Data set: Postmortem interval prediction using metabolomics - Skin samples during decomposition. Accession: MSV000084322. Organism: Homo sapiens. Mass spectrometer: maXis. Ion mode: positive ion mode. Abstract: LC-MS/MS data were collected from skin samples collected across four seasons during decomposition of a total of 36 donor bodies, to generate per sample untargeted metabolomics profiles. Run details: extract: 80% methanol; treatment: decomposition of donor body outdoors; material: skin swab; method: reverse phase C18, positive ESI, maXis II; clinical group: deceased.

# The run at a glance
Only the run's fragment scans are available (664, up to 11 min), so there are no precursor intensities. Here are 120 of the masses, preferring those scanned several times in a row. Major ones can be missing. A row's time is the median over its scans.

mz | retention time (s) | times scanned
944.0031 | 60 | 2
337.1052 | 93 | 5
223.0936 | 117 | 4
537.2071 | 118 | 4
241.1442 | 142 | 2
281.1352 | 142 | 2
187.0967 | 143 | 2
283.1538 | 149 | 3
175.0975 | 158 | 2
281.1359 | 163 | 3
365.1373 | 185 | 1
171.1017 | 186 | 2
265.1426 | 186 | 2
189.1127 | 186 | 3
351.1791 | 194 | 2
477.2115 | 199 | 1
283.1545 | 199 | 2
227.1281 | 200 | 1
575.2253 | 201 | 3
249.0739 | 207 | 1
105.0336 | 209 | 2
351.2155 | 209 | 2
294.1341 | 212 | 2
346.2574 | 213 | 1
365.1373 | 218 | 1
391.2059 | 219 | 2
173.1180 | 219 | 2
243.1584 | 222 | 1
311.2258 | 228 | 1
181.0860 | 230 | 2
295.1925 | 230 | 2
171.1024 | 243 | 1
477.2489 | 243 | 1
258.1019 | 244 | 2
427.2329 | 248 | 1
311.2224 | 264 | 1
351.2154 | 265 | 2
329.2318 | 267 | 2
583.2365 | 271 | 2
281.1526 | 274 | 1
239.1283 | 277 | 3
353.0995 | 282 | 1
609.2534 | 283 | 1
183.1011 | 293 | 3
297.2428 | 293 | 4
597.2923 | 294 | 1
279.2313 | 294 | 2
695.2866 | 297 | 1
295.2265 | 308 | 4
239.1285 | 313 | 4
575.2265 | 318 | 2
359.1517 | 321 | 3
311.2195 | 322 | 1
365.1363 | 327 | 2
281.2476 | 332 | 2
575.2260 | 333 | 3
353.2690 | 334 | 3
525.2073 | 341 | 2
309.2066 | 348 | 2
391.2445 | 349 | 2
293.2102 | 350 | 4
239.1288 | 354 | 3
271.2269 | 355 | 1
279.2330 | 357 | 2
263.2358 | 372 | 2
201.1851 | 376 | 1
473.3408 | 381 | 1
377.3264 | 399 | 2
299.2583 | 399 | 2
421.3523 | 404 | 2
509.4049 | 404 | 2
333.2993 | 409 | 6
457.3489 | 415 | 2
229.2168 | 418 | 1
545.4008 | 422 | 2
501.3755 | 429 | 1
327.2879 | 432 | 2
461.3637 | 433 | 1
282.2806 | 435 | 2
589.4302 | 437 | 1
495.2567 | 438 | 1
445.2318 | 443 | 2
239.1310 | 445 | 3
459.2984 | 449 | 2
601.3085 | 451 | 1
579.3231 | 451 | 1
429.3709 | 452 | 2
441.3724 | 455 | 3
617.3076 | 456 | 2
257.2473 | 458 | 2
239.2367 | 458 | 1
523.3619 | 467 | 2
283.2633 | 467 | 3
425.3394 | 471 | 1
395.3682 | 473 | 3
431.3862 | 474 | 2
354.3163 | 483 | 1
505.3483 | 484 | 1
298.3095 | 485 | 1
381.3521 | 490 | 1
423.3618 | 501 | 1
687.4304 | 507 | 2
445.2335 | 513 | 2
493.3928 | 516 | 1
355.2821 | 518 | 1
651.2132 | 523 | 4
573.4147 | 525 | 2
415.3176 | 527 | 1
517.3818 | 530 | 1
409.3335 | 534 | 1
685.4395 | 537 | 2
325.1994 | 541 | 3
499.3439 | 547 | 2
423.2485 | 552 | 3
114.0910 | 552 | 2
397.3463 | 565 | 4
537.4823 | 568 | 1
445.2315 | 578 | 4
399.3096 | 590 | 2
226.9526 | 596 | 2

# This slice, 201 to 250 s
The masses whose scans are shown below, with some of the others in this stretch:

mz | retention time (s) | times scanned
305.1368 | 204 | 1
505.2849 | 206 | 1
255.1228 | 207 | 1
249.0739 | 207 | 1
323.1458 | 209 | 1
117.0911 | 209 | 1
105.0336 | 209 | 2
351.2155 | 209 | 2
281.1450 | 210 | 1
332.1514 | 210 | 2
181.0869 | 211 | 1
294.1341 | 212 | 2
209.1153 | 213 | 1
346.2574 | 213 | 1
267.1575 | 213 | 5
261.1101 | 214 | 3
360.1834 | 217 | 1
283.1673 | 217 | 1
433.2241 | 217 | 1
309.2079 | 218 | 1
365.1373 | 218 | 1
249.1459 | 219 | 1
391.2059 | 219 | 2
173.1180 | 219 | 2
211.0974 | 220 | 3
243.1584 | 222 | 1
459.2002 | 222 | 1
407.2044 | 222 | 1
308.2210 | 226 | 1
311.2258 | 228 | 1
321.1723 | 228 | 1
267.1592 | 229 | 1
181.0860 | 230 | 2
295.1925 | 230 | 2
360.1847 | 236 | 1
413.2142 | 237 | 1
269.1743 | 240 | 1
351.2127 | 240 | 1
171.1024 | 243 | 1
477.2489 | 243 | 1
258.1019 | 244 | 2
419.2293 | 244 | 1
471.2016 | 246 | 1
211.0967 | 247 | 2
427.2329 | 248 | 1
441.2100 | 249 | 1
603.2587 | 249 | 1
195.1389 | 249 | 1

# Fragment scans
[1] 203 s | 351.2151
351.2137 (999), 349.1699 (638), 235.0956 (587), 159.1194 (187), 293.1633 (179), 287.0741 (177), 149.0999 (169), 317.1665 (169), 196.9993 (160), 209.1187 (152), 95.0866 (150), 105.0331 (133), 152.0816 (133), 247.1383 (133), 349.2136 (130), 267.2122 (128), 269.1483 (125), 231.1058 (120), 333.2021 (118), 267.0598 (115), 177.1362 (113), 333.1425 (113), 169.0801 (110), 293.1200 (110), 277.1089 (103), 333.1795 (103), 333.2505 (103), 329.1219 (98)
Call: Tentative composition C18H32NaO5+. This ion alone may not settle the call.

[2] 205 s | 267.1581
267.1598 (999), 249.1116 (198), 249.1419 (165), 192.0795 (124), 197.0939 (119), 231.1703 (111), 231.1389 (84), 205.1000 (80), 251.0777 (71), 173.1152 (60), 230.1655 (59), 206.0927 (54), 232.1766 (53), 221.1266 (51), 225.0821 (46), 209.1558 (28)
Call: Neutral losses: 2 H2O to 231.1389. Tentative composition C15H23O4+. A better scan would help confirm this.

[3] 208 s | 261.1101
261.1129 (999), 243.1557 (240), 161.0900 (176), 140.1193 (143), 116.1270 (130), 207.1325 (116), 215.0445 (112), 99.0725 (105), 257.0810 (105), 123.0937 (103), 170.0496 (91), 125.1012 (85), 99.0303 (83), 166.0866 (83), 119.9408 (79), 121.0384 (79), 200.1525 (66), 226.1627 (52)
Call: Tentative composition C13H18NaO4+. This ion alone may not settle the call.

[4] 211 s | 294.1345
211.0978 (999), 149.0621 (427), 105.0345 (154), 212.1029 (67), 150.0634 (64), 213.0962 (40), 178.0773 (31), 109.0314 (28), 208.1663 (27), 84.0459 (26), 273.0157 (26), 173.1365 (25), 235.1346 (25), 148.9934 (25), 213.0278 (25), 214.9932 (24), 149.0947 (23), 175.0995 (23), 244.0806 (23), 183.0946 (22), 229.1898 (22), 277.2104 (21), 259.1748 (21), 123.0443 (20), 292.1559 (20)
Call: Formula candidates: C12H24NO5S+, score 0.09.

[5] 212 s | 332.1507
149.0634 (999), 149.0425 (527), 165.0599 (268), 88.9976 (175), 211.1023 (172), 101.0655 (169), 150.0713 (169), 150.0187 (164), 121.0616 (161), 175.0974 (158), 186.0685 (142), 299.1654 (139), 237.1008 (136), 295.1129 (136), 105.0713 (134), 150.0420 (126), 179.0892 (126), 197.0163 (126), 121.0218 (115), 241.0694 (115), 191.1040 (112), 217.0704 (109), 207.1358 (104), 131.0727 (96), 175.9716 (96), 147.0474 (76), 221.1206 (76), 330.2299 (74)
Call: Composition C18H22NO5+; not identified further. A better scan would help confirm this. Some main peaks are unassigned, so the spectrum may be mixed.

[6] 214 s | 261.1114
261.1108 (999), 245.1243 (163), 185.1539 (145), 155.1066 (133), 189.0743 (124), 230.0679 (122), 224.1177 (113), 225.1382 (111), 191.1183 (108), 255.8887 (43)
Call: Tentative composition C13H18NaO4+. This ion alone may not settle the call.

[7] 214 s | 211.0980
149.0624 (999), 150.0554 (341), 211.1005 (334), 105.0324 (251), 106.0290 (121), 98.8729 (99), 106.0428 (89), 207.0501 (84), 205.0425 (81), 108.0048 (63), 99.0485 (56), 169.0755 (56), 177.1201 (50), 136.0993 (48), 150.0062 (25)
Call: Composition C11H15O4+; not identified further. A better scan would help confirm this. Some main peaks are unassigned, so the spectrum may be mixed.

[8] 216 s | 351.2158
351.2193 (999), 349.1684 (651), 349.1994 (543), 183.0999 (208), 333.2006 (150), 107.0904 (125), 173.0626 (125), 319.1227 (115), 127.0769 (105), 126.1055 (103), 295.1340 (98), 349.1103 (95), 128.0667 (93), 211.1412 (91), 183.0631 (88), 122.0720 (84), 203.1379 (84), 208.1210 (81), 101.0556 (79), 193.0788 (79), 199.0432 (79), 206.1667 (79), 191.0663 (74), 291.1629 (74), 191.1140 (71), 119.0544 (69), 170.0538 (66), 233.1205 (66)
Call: Tentative composition C20H31O5+. A better scan would help confirm this.

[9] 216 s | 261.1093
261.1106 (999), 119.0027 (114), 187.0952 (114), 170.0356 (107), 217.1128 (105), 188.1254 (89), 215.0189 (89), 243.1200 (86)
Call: Tentative composition C13H18NaO4+. This ion alone may not settle the call.

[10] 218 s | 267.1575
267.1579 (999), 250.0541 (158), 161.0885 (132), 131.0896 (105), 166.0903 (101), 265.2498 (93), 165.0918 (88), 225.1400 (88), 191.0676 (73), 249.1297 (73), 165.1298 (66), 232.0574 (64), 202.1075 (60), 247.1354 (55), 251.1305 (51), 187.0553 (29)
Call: Tentative composition C15H23O4+. A better scan would help confirm this.

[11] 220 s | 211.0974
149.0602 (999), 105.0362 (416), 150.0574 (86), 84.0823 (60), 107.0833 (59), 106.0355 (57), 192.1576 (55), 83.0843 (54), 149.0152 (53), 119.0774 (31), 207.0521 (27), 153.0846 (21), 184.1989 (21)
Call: Likely 2-(2-Hydroxyethoxy)ethyl benzoate, O=C(OCCOCCO)c1ccccc1 (C11H14O4, [M+H]+). (p = 0.76). Class: Benzene and substituted derivatives. A better scan would help confirm this.
Candidates for C11H14O4 [M+H]+, with the chance of each:
- 2-(2-Hydroxyethoxy)ethyl benzoate, O=C(OCCOCCO)c1ccccc1, p=76%
- not listed, p=24%

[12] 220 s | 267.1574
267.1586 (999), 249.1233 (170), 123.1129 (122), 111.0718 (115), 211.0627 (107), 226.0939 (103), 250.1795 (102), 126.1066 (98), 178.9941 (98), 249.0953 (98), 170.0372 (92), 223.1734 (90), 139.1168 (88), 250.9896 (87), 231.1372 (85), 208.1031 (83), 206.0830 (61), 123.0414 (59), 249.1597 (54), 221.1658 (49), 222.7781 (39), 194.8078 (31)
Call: Neutral losses: 2 H2O to 231.1372. Tentative composition C15H23O4+. A better scan would help confirm this.

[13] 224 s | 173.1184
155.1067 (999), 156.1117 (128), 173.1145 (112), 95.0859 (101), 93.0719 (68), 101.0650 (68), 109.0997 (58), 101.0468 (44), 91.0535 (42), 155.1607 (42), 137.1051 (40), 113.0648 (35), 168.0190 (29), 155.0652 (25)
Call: C9H17O3+; most likely C9H16O3 as [M+H]+. No structure assigned. A better scan would help confirm this. (p = 0.73).
Candidates for C9H16O3 [M+H]+, with the chance of each:
- Hexacyclonate, O=C(O)CC1(CO)CCCCC1, p=18%
- 6-(2-hydroxybutyl)oxan-2-one, CCC(O)CC1CCCC(=O)O1, p=7%
- FA 9:1+1O, O=CCCCCCCCC(=O)O, p=6%
- 8-oxo-nonanoic acid, CC(=O)CCCCCCC(=O)O, p=5%
- not listed, p=64%

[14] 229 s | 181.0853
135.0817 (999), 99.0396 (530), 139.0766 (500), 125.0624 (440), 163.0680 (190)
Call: Neutral losses: C2H2O to 139.0766, CH2O2 to 135.0817.

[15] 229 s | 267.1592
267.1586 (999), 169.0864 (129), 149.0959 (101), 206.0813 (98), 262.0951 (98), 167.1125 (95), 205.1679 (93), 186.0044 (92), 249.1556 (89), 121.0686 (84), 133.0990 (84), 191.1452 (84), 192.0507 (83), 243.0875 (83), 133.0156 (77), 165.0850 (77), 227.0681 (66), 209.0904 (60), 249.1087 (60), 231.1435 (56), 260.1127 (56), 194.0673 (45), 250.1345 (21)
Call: Tentative composition C15H23O4+. A better scan would help confirm this.

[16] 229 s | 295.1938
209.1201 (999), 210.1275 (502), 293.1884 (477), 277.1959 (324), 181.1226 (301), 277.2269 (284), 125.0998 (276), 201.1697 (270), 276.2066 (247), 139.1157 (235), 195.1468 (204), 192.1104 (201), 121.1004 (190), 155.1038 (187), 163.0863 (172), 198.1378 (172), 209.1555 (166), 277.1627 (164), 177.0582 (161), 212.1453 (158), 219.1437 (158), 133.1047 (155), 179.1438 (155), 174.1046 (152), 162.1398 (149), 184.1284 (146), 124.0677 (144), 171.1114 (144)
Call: No confident match or formula.

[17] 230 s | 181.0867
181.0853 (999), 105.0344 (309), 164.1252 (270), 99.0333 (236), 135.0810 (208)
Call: Neutral losses: CH2O2 to 135.0810. Assigned product ions: 135.0810 C9H11O+, 105.0344 C7H5O+. C10H13O3+; most likely C10H12O3 as [M+H]+. No structure assigned. (p = 0.84).
Candidates for C10H12O3 [M+H]+, with the chance of each:
- Ethyl (R)-(-)-mandelate, CCOC(=O)C(O)c1ccccc1, p=35%
- 3,4-dihydroxy-1-phenylbutan-1-one, O=C(CC(O)CO)c1ccccc1, p=4%
- not listed, p=61%

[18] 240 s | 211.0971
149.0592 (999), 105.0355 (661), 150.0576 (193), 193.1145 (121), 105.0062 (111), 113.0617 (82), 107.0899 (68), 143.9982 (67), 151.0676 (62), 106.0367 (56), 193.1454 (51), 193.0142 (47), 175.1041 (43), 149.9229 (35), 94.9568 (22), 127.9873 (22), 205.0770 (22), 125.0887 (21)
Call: Composition C11H15O4+; not identified further. A better scan would help confirm this.

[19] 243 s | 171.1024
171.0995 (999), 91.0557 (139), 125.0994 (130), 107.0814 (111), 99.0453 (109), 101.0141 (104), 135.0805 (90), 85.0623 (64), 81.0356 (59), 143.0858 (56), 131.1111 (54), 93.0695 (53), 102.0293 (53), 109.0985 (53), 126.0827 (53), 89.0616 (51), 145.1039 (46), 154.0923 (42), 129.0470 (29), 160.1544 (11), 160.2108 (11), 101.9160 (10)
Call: Neutral losses: CH3NO to 126.0827.

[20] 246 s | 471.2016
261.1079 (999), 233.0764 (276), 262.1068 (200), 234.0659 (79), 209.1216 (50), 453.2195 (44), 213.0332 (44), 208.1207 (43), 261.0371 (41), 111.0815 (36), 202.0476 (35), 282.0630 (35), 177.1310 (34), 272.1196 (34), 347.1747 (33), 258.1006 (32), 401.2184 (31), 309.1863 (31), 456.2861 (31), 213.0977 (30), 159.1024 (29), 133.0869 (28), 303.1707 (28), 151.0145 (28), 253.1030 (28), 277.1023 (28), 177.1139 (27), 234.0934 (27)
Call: C24H32NaO8+; most likely C24H32O8 as [M+Na]+. No structure assigned. A better scan would help confirm this. (p = 0.71)

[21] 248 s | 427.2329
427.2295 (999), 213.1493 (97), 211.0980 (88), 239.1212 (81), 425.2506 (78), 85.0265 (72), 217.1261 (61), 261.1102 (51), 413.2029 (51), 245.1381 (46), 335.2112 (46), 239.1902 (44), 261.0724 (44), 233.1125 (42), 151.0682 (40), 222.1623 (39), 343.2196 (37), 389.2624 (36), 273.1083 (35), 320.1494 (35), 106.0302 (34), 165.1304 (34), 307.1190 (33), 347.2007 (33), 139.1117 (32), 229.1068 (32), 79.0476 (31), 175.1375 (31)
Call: Tentative composition C20H36NaO8+. This ion alone may not settle the call.

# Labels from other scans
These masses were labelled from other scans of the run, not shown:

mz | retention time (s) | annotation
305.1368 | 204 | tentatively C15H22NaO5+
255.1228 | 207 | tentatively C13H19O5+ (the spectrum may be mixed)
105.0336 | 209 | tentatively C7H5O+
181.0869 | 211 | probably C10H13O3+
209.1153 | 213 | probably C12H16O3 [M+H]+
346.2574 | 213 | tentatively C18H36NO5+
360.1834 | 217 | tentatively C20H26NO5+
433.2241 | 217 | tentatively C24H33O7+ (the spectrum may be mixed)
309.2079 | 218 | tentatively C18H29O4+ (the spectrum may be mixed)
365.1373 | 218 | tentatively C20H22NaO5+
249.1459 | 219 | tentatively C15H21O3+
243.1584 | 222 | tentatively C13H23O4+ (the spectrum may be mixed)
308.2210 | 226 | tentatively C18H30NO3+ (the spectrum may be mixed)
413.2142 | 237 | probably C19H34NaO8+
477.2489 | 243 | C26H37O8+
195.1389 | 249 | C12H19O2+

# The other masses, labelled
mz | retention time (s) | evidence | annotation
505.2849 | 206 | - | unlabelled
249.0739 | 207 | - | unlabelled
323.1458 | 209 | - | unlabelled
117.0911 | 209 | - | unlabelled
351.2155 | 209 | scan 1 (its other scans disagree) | tentatively C18H32NaO5+
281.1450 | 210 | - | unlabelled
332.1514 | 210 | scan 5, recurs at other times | probably C18H22NO5+ (the spectrum may be mixed) (perhaps background, or a peak's tail)
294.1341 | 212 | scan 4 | unlabelled
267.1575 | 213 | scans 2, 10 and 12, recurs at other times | tentatively C15H23O4+ (perhaps background, or a peak's tail)
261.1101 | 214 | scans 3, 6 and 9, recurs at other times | tentatively C13H18NaO4+ (perhaps background, or a peak's tail)
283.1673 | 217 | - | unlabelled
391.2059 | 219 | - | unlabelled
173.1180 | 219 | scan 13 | probably C9H16O3 [M+H]+
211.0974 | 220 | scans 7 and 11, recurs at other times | likely 2-(2-Hydroxyethoxy)ethyl benzoate, C11H14O4 [M+H]+, usually a lab contaminant (perhaps background, or a peak's tail)
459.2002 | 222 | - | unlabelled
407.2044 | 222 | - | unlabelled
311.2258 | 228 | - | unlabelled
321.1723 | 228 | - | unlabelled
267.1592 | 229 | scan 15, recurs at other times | tentatively C15H23O4+ (perhaps background, or a peak's tail)
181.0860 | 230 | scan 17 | probably C10H12O3 [M+H]+
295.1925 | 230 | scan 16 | unlabelled
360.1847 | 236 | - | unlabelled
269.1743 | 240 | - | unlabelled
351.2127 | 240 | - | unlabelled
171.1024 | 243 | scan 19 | unlabelled
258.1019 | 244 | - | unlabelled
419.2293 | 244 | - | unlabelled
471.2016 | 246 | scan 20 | probably C24H32O8 [M+Na]+
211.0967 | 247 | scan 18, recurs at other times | probably C11H15O4+ (perhaps background, or a peak's tail)
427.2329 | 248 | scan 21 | tentatively C20H36NaO8+
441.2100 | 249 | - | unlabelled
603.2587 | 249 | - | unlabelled